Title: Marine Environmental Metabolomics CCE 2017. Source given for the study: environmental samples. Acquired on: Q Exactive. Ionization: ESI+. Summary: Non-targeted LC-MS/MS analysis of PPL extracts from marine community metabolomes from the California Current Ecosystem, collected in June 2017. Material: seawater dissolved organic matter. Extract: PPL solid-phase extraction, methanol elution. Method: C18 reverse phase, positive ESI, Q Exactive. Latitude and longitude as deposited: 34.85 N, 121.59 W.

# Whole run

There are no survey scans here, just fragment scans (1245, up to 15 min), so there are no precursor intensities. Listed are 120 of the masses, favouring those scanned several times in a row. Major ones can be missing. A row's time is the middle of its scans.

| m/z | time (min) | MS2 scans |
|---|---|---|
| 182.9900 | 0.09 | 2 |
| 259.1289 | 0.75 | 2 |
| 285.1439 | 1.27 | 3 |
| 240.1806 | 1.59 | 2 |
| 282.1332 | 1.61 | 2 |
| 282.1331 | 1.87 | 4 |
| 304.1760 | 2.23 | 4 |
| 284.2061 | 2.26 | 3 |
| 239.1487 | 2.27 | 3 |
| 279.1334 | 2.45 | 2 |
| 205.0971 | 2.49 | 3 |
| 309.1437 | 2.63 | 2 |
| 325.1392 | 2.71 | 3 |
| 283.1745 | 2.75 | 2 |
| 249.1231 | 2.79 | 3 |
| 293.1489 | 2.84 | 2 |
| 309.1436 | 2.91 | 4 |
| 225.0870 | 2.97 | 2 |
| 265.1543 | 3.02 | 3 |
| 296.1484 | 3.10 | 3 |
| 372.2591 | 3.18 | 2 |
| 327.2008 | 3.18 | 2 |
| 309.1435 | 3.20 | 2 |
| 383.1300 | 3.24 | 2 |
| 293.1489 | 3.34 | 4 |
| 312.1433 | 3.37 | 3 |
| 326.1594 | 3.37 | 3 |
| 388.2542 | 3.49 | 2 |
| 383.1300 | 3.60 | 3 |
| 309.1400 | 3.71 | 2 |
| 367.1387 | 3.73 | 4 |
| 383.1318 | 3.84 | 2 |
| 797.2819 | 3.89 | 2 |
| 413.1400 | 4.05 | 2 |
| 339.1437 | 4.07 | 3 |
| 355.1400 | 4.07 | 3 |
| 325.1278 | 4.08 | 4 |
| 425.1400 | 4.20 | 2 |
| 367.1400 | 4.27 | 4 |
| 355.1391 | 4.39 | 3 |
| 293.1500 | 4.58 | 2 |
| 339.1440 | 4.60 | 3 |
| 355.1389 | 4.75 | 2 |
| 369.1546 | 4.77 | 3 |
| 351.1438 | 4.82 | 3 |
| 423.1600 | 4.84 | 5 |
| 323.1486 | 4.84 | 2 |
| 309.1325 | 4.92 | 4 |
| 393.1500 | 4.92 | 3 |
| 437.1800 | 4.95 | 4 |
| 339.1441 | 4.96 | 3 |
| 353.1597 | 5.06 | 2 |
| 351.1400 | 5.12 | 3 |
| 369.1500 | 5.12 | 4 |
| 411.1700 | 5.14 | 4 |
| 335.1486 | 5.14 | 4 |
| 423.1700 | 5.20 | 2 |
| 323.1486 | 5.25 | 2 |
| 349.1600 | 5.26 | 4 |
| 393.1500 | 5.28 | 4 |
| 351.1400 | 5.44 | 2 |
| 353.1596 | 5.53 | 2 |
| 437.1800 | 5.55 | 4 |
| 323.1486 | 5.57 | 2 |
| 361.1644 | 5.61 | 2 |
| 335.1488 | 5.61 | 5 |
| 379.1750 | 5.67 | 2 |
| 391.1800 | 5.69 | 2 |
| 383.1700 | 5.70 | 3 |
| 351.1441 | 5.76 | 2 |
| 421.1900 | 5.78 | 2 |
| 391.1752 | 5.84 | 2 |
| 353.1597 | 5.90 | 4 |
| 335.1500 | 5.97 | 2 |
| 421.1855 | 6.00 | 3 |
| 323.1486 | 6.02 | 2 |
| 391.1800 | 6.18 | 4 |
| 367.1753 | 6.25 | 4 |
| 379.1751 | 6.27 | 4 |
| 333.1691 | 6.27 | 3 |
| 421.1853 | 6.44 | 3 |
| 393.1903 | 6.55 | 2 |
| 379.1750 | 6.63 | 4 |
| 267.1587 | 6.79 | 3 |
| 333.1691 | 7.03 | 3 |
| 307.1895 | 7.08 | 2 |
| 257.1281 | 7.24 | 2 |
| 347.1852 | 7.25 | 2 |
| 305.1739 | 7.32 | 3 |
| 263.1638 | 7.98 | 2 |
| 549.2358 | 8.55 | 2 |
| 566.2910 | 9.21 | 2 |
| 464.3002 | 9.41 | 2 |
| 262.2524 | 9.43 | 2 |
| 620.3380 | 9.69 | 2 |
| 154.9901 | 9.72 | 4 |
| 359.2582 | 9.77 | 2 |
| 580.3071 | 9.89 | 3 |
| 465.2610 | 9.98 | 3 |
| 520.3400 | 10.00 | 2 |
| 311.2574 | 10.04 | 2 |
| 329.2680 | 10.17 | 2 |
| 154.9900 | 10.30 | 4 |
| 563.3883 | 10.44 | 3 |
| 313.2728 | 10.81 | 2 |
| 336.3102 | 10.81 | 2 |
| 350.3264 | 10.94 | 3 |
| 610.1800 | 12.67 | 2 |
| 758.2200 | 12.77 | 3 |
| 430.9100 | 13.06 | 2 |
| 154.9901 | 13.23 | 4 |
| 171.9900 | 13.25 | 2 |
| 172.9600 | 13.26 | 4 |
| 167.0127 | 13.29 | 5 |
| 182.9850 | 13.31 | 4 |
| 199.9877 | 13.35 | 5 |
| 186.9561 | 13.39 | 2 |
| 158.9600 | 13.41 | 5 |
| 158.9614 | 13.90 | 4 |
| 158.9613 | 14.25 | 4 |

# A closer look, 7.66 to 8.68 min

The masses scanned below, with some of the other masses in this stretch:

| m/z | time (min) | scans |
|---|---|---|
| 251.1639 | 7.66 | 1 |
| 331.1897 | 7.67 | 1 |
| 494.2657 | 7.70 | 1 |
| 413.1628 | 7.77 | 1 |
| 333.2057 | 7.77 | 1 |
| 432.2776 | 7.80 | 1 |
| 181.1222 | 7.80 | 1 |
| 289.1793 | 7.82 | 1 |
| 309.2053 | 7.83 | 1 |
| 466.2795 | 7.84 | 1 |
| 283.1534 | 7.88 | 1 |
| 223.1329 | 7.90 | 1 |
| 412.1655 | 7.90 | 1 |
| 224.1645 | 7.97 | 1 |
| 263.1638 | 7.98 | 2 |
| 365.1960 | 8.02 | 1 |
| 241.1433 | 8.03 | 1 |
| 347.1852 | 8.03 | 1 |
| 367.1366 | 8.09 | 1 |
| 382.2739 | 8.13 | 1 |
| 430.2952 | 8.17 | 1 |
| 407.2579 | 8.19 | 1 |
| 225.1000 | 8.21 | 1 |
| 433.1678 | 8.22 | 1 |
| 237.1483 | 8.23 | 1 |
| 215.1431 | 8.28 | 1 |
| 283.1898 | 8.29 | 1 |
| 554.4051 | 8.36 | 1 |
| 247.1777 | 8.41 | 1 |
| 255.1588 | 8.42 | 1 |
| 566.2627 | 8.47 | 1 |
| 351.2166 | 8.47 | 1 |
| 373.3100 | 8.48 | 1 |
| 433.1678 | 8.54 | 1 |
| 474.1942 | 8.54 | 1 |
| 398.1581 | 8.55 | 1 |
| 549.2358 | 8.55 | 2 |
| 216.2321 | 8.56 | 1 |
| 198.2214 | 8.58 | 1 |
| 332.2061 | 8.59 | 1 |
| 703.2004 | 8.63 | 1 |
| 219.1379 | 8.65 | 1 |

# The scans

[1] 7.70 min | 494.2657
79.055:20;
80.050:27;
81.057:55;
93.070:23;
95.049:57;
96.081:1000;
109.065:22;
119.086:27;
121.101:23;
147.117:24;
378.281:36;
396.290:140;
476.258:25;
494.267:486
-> Mass differences fit H3PO4 to 396.290. Candidate ion formulas, none certain: C26H41NO6P+, score 0.88. The first would be C26H40NO6P as [M+H]+. Assuming C26H41NO6P+: assigned product ions: 396.290 C26H38NO2+, 96.081 C6H10N+, 95.049 C6H7O+. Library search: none.

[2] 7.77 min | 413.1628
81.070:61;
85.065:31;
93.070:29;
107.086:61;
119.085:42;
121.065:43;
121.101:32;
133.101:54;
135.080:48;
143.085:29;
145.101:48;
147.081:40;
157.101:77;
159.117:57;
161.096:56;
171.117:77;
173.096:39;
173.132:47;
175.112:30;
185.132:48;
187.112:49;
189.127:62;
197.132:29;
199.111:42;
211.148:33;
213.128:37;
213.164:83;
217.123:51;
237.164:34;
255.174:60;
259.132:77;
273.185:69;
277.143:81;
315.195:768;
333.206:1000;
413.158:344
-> C20H29O7S+; most likely C20H28O7S as [M+H]+. No structure assigned. Another ion of the same compound would help confirm this. (p = 0.81).
Peak formulas, by exact mass:
- 333.206: C20H29O4+ loss of SO3
- 315.195: C20H27O3+ loss of H2O4S
- 277.143: C16H21O4+
- 273.185: C18H25O2+
- 259.132: C16H19O3+
- 255.174: C18H23O+
- 217.123: C14H17O2+
- 213.164: C16H21+
- 199.111: C14H15O+
- 189.127: C13H17O+
- 187.112: C13H15O+
- 185.132: C14H17+
- 173.132: C13H17+
- 171.117: C13H15+
- 161.096: C11H13O+
- 159.117: C12H15+
- 157.101: C12H13+
- 135.080: C9H11O+
- 133.101: C10H13+
- 121.065: C8H9O+
- 119.085: C9H11+
- 107.086: C8H11+
- 81.070: C6H9+

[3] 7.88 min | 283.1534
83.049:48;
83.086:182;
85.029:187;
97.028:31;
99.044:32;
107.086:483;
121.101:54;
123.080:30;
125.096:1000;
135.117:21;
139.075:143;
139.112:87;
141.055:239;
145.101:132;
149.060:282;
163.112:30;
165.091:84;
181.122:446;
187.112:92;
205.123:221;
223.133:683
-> C15H23O5+; most likely C15H22O5 as [M+H]+. No structure assigned. (p = 0.89).
Peak formulas, by exact mass:
- 223.133: C13H19O3+ loss of C2H4O2
- 205.123: C13H17O2+ loss of C2H6O3
- 187.112: C13H15O+
- 181.122: C11H17O2+
- 165.091: C10H13O2+
- 149.060: C9H9O2+
- 141.055: C7H9O3+
- 139.112: C9H15O+
- 139.075: C8H11O2+
- 125.096: C8H13O+
- 121.101: C9H13+
- 107.086: C8H11+
- 85.029: C4H5O2+
- 83.086: C6H11+
- 83.049: C5H7O+

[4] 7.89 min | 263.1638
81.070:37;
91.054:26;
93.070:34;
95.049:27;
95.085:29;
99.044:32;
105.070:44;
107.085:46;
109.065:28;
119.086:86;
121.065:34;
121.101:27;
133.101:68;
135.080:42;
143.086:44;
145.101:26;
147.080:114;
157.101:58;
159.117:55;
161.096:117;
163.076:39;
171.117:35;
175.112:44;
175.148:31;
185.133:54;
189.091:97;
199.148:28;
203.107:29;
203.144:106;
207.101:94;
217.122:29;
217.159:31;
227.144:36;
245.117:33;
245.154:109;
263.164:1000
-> Ion formula C16H23O3+; adduct and structure open. (p = 1.00).
Peak formulas, by exact mass:
- 263.164: precursor
- 245.154: C16H21O2+ loss of H2O
- 227.144: C16H19O+ loss of 2 H2O
- 217.159: C15H21O+ loss of CH2O2
- 217.122: C14H17O2+ loss of C2H6O
- 207.101: C12H15O3+ loss of C4H8
- 203.144: C14H19O+ loss of C2H4O2
- 203.107: C13H15O2+ loss of C3H8O
- 199.148: C15H19+ loss of CH2O2 + H2O
- 189.091: C12H13O2+ loss of C4H10O
- 185.133: C14H17+ loss of C2H6O3
- 175.148: C13H19+ loss of C3H4O3
- 175.112: C12H15O+ loss of C4H8O2
- 171.117: C13H15+ loss of C3H8O3
- 163.076: C10H11O2+
- 161.096: C11H13O+
- 159.117: C12H15+
- 157.101: C12H13+
- 147.080: C10H11O+
- 143.086: C11H11+
- 135.080: C9H11O+
- 133.101: C10H13+
- 121.101: C9H13+
- 121.065: C8H9O+
- 119.086: C9H11+
- 109.065: C7H9O+
- 107.085: C8H11+
- 105.070: C8H9+
- 99.044: C5H7O2+
- 95.085: C7H11+
- 95.049: C6H7O+
- 93.070: C7H9+
- 91.054: C7H7+
- 81.070: C6H9+

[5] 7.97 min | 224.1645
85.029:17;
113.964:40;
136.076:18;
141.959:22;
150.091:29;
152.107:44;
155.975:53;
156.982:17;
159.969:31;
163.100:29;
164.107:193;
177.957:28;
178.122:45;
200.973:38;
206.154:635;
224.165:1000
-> C13H22NO2+; most likely C13H21NO2 as [M+H]+. No structure assigned. (p = 0.87).
Peak formulas, by exact mass:
- 224.165: precursor
- 206.154: C13H20NO+ loss of H2O
- 178.122: C11H16NO+ loss of C2H6O
- 164.107: C10H14NO+ loss of C3H8O
- 152.107: C9H14NO+ loss of C4H8O
- 150.091: C9H12NO+ loss of C4H10O

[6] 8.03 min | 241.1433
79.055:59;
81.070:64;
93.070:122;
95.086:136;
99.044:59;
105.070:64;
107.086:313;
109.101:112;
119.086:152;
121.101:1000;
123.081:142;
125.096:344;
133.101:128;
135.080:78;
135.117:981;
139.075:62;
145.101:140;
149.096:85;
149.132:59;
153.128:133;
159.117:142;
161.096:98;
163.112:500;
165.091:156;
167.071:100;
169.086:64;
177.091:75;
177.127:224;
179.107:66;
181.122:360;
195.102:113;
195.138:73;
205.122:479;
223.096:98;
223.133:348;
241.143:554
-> C13H21O4+; most likely C13H20O4 as [M+H]+. No structure assigned. (p = 0.96).
Peak formulas, by exact mass:
- 241.143: precursor
- 223.133: C13H19O3+ loss of H2O
- 205.122: C13H17O2+ loss of 2 H2O
- 195.138: C12H19O2+ loss of CH2O2
- 195.102: C11H15O3+ loss of C2H6O
- 181.122: C11H17O2+ loss of C2H4O2
- 179.107: C11H15O2+ loss of C2H6O2
- 177.127: C12H17O+ loss of CH2O2 + H2O
- 177.091: C11H13O2+
- 169.086: C9H13O3+ loss of C4H8O
- 167.071: C9H11O3+ loss of C4H10O
- 165.091: C10H13O2+ loss of C3H8O2
- 163.112: C11H15O+ loss of C2H6O3
- 161.096: C11H13O+
- 159.117: C12H15+
- 153.128: C10H17O+ loss of C3H4O3
- 149.132: C11H17+ loss of C2H4O4
- 149.096: C10H13O+ loss of C3H8O3
- 139.075: C8H11O2+
- 135.117: C10H15+
- 135.080: C9H11O+
- 133.101: C10H13+
- 125.096: C8H13O+
- 123.081: C8H11O+
- 121.101: C9H13+
- 119.086: C9H11+
- 109.101: C8H13+
- 107.086: C8H11+
- 105.070: C8H9+
- 99.044: C5H7O2+
- 95.086: C7H11+
- 93.070: C7H9+
- 81.070: C6H9+
- 79.055: C6H7+

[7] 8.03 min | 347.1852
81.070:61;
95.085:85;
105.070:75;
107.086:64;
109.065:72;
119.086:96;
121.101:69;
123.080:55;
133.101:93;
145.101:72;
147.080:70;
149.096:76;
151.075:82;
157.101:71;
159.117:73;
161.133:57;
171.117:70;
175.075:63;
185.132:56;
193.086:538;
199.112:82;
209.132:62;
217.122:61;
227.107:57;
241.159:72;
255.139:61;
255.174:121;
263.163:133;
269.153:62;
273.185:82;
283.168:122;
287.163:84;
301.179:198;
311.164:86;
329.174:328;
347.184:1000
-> Ion formula C20H27O5+; adduct and structure open. (p = 0.99).
Peak formulas, by exact mass:
- 347.184: precursor
- 329.174: C20H25O4+ loss of H2O
- 311.164: C20H23O3+ loss of 2 H2O
- 301.179: C19H25O3+ loss of CH2O2
- 287.163: C18H23O3+ loss of C2H4O2
- 273.185: C18H25O2+ loss of C2H2O3
- 269.153: C18H21O2+ loss of C2H6O3
- 263.163: C16H23O3+ loss of C4H4O2
- 255.174: C18H23O+ loss of C2H4O4
- 255.139: C17H19O2+ loss of C3H8O3
- 241.159: C17H21O+
- 227.107: C15H15O2+
- 217.122: C14H17O2+
- 209.132: C16H17+
- 199.112: C14H15O+
- 193.086: C11H13O3+
- 185.132: C14H17+
- 175.075: C11H11O2+
- 171.117: C13H15+
- 161.133: C12H17+
- 159.117: C12H15+
- 157.101: C12H13+
- 151.075: C9H11O2+
- 149.096: C10H13O+
- 147.080: C10H11O+
- 133.101: C10H13+
- 123.080: C8H11O+
- 121.101: C9H13+
- 119.086: C9H11+
- 109.065: C7H9O+
- 107.086: C8H11+
- 105.070: C8H9+
- 95.085: C7H11+
- 81.070: C6H9+

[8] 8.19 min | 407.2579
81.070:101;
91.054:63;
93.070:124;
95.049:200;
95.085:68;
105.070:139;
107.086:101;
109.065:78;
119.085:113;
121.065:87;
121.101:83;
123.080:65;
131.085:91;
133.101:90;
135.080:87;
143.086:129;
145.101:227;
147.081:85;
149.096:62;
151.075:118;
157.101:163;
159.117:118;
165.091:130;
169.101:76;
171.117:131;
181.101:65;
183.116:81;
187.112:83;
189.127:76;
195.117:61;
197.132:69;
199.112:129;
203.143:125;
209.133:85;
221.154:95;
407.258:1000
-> Best ion formula, uncertain: C27H35O3+. (p = 0.84).
Peak formulas, by exact mass:
- 407.258: precursor
- 221.154: C14H21O2+
- 209.133: C16H17+
- 203.143: C14H19O+
- 199.112: C14H15O+
- 197.132: C15H17+
- 195.117: C15H15+
- 189.127: C13H17O+
- 187.112: C13H15O+
- 183.116: C14H15+
- 181.101: C14H13+
- 171.117: C13H15+
- 169.101: C13H13+
- 165.091: C10H13O2+
- 159.117: C12H15+
- 157.101: C12H13+
- 151.075: C9H11O2+
- 149.096: C10H13O+
- 147.081: C10H11O+
- 143.086: C11H11+
- 135.080: C9H11O+
- 133.101: C10H13+
- 131.085: C10H11+
- 123.080: C8H11O+
- 121.101: C9H13+
- 121.065: C8H9O+
- 119.085: C9H11+
- 109.065: C7H9O+
- 107.086: C8H11+
- 105.070: C8H9+
- 95.085: C7H11+
- 95.049: C6H7O+
- 93.070: C7H9+
- 91.054: C7H7+
- 81.070: C6H9+

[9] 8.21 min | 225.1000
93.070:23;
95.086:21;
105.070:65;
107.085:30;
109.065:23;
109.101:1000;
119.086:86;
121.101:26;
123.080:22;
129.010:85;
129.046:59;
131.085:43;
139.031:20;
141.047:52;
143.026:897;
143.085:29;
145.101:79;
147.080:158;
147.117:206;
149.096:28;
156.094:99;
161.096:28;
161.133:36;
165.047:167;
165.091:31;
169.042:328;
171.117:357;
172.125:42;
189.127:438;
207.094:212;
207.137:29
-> By mass alone: 119.086 C9H11+, 109.101 C8H13+, 105.070 C8H9+. Formula: undetermined. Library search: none.

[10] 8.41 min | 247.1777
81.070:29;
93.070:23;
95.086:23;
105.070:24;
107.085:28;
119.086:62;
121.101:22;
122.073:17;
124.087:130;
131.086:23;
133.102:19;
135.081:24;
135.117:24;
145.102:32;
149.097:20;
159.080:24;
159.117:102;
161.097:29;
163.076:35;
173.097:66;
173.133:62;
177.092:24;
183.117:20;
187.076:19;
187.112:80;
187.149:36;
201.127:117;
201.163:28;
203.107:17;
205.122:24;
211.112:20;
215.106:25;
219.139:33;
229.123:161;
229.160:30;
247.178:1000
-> Ion formula C13H24N2NaO+; adduct and structure open. Another ion of the same compound would help confirm this.

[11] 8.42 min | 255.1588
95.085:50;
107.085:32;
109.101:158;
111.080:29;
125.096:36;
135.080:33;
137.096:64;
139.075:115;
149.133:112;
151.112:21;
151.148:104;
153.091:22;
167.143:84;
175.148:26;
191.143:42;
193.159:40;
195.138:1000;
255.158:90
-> Ion formula C14H23O4+; adduct and structure open. (p = 0.99).
Peak formulas, by exact mass:
- 255.158: precursor
- 195.138: C12H19O2+ loss of C2H4O2
- 193.159: C13H21O+ loss of CH2O3
- 191.143: C13H19O+ loss of CH2O2 + H2O
- 167.143: C11H19O+ loss of C3H4O3
- 151.148: C11H19+
- 149.133: C11H17+
- 139.075: C8H11O2+
- 137.096: C9H13O+
- 109.101: C8H13+
- 95.085: C7H11+

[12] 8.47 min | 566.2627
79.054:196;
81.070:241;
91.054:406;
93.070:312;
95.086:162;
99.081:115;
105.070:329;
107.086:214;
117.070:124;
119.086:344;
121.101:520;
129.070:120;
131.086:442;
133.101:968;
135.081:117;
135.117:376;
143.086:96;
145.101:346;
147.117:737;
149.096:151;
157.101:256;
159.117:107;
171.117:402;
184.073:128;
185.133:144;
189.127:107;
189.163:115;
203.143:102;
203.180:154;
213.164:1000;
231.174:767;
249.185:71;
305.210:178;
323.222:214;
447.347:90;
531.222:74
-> A weak lead: SQMG 16:4, C25H40O11S, [M+NH4]+. (p = 0.56).
Peak formulas, by exact mass:
- 323.222: C19H31O4+
- 305.210: C19H29O3+
- 249.185: C16H25O2+
- 231.174: C16H23O+
- 213.164: C16H21+
- 203.180: C15H23+
- 203.143: C14H19O+
- 189.163: C14H21+
- 189.127: C13H17O+
- 185.133: C14H17+
- 171.117: C13H15+
- 159.117: C12H15+
- 157.101: C12H13+
- 149.096: C10H13O+
- 147.117: C11H15+
- 143.086: C11H11+
- 135.117: C10H15+
- 135.081: C9H11O+
- 133.101: C10H13+
- 131.086: C10H11+
- 129.070: C10H9+
- 121.101: C9H13+
- 119.086: C9H11+
- 117.070: C9H9+
- 107.086: C8H11+
- 105.070: C8H9+
- 99.081: C6H11O+
- 95.086: C7H11+
- 93.070: C7H9+
- 91.054: C7H7+
- 81.070: C6H9+
- 79.054: C6H7+

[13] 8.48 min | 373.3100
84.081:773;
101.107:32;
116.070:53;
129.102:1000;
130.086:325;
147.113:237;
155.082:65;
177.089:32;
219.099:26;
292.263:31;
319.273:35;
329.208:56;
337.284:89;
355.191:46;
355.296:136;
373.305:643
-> By mass alone: 155.082 C7H11N2O2+, 147.113 C6H15N2O2+, 130.086 C6H12NO2+, 129.102 C6H13N2O+, 116.070 C5H10NO2+, 84.081 C5H10N+. Often a marker: 84.081 (lysine or pipecolate immonium); isomers are possible. Formula: undetermined. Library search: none.

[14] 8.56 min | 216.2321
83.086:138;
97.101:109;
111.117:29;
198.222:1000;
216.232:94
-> A weak lead: SPB 13:0;O, C13H29NO, [M+H]+. (p = 0.59).
Peak formulas, by exact mass:
- 216.232: precursor
- 198.222: C13H28N+ loss of H2O
- 97.101: C7H13+
- 83.086: C6H11+

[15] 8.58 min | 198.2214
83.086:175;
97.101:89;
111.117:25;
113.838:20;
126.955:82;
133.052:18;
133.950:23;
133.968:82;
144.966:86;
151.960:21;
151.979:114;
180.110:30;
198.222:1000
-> Ion formula C13H28N+; adduct and structure open.

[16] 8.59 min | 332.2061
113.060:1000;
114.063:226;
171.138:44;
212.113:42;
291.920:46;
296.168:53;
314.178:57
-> By mass alone: 113.060 C6H9O2+. Candidate ion formulas, none certain: C16H30NO6+, score 0.38. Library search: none.

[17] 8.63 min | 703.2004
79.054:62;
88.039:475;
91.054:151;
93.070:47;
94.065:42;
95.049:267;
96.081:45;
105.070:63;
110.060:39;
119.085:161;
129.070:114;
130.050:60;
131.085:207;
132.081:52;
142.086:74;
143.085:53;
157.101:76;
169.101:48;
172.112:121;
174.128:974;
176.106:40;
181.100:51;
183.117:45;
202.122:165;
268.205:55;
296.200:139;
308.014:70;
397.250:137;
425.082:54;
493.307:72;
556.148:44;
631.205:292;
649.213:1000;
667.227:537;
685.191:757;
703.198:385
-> Mass differences fit H2O to 685.191. By mass alone: 174.128 C12H16N+, 172.112 C12H14N+, 157.101 C12H13+, 143.085 C11H11+, 142.086 C7H12NO2+, 132.081 C9H10N+, 131.085 C10H11+, 130.050 C5H8NO3+, 129.070 C10H9+, 119.085 C9H11+, 105.070 C8H9+, 95.049 C6H7O+, 91.054 C7H7+, 88.039 C3H6NO2+, 79.054 C6H7+. Often a marker: 91.054 (benzyl or tropylium); isomers are possible. Formula: undetermined. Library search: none.

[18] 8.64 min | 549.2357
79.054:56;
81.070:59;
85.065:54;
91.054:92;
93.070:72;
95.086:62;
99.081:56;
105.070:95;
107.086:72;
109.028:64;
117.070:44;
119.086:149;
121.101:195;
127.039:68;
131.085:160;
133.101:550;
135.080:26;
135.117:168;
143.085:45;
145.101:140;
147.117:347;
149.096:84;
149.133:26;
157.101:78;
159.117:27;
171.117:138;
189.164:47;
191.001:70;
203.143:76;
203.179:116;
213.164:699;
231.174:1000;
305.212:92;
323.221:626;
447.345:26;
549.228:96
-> A weak lead: SQMG 16:4, C25H40O11S, [M+H]+. (p = 0.68).
Peak formulas, by exact mass:
- 323.221: C19H31O4+
- 305.212: C19H29O3+
- 231.174: C16H23O+
- 213.164: C16H21+
- 203.179: C15H23+
- 203.143: C14H19O+
- 191.001: C6H7O5S+
- 189.164: C14H21+
- 171.117: C13H15+
- 157.101: C12H13+
- 149.096: C10H13O+
- 147.117: C11H15+
- 143.085: C11H11+
- 135.117: C10H15+
- 133.101: C10H13+
- 131.085: C10H11+
- 127.039: C6H7O3+
- 121.101: C9H13+
- 119.086: C9H11+
- 117.070: C9H9+
- 109.028: C6H5O2+
- 107.086: C8H11+
- 105.070: C8H9+
- 99.081: C6H11O+
- 95.086: C7H11+
- 93.070: C7H9+
- 91.054: C7H7+
- 85.065: C5H9O+
- 81.070: C6H9+
- 79.054: C6H7+

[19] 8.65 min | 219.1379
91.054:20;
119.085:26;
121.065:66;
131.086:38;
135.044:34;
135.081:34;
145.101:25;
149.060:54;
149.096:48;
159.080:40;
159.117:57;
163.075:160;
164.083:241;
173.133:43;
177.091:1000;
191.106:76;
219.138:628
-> Ion formula C14H19O2+; adduct and structure open. (p = 0.99).
Structure candidates for C14H18O2 [M+H]+, most likely first:
- 0.07 2,2,7,7-tetramethyl-3,6-dihydrofuro[3,2-g][1]benzofuran, CC1(C)Cc2ccc3c(c2O1)OC(C)(C)C3
- 0.05 3,8-dimethyl-2,3,4,7,8,9-hexahydropyrano[2,3-g]chromene, CC1COc2cc3c(cc2C1)OCC(C)C3
- 0.04 2,2-dimethyl-7-(2-methylprop-2-enoxy)-3H-1-benzofuran, C=C(C)COc1cccc2c1OC(C)(C)C2
- 0.84 other
Peak formulas, by exact mass:
- 219.138: precursor
- 191.106: C12H15O2+ loss of C2H4
- 177.091: C11H13O2+ loss of C3H6
- 173.133: C13H17+ loss of CH2O2
- 164.083: C10H12O2+•
- 163.075: C10H11O2+ loss of C4H8
- 159.117: C12H15+ loss of C2H4O2
- 149.096: C10H13O+ loss of C4H6O
- 149.060: C9H9O2+ loss of C5H10
- 121.065: C8H9O+ loss of C6H10O

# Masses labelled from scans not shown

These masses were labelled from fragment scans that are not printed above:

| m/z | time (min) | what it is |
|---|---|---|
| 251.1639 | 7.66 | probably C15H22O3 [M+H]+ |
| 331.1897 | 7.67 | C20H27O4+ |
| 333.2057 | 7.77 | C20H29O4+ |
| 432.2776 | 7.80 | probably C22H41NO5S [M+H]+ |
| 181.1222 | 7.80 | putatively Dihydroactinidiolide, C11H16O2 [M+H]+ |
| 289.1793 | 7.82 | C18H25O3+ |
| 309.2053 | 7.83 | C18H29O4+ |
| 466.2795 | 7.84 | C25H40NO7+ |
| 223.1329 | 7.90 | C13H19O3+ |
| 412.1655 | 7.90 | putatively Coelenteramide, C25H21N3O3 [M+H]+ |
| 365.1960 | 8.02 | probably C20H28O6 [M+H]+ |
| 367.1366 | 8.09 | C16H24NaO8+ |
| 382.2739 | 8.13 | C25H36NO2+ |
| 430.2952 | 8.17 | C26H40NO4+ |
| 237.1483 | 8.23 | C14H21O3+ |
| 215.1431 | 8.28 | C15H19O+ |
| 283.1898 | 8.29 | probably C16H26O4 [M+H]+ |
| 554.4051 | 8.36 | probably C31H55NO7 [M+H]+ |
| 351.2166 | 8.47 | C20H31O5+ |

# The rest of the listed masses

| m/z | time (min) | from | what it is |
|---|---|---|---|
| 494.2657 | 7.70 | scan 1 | not assigned |
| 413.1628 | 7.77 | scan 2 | probably C20H28O7S [M+H]+ |
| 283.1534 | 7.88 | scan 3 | probably C15H22O5 [M+H]+ |
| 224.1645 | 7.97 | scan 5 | probably C13H21NO2 [M+H]+ |
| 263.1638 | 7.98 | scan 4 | C16H23O3+ |
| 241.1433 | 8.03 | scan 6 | probably C13H20O4 [M+H]+ |
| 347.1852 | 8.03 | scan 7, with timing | probably [M+H-H2O]+ of the molecule that gives 365.1960 (C20H28O6) |
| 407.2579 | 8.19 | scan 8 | tentatively C27H35O3+ |
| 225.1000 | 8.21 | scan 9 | not assigned |
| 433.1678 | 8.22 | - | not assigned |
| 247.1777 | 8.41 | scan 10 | probably C13H24N2NaO+ |
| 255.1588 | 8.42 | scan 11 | C14H23O4+ |
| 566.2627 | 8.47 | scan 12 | tentatively SQMG 16:4, C25H40O11S [M+NH4]+ |
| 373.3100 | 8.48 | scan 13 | not assigned |
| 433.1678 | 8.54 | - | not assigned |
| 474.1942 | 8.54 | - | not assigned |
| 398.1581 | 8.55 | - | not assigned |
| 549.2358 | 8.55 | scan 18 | tentatively SQMG 16:4, C25H40O11S [M+H]+ |
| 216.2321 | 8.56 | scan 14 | tentatively SPB 13:0;O, C13H29NO [M+H]+ |
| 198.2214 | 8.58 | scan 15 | probably C13H28N+ |
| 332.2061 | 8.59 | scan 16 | not assigned |
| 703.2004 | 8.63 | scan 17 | not assigned |
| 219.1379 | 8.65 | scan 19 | C14H19O2+ |

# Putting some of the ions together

- At 8.02 min, 2 masses probably come from one molecule, C20H28O6: 365.1960 [M+H]+ and 347.1852 [M+H-H2O]+.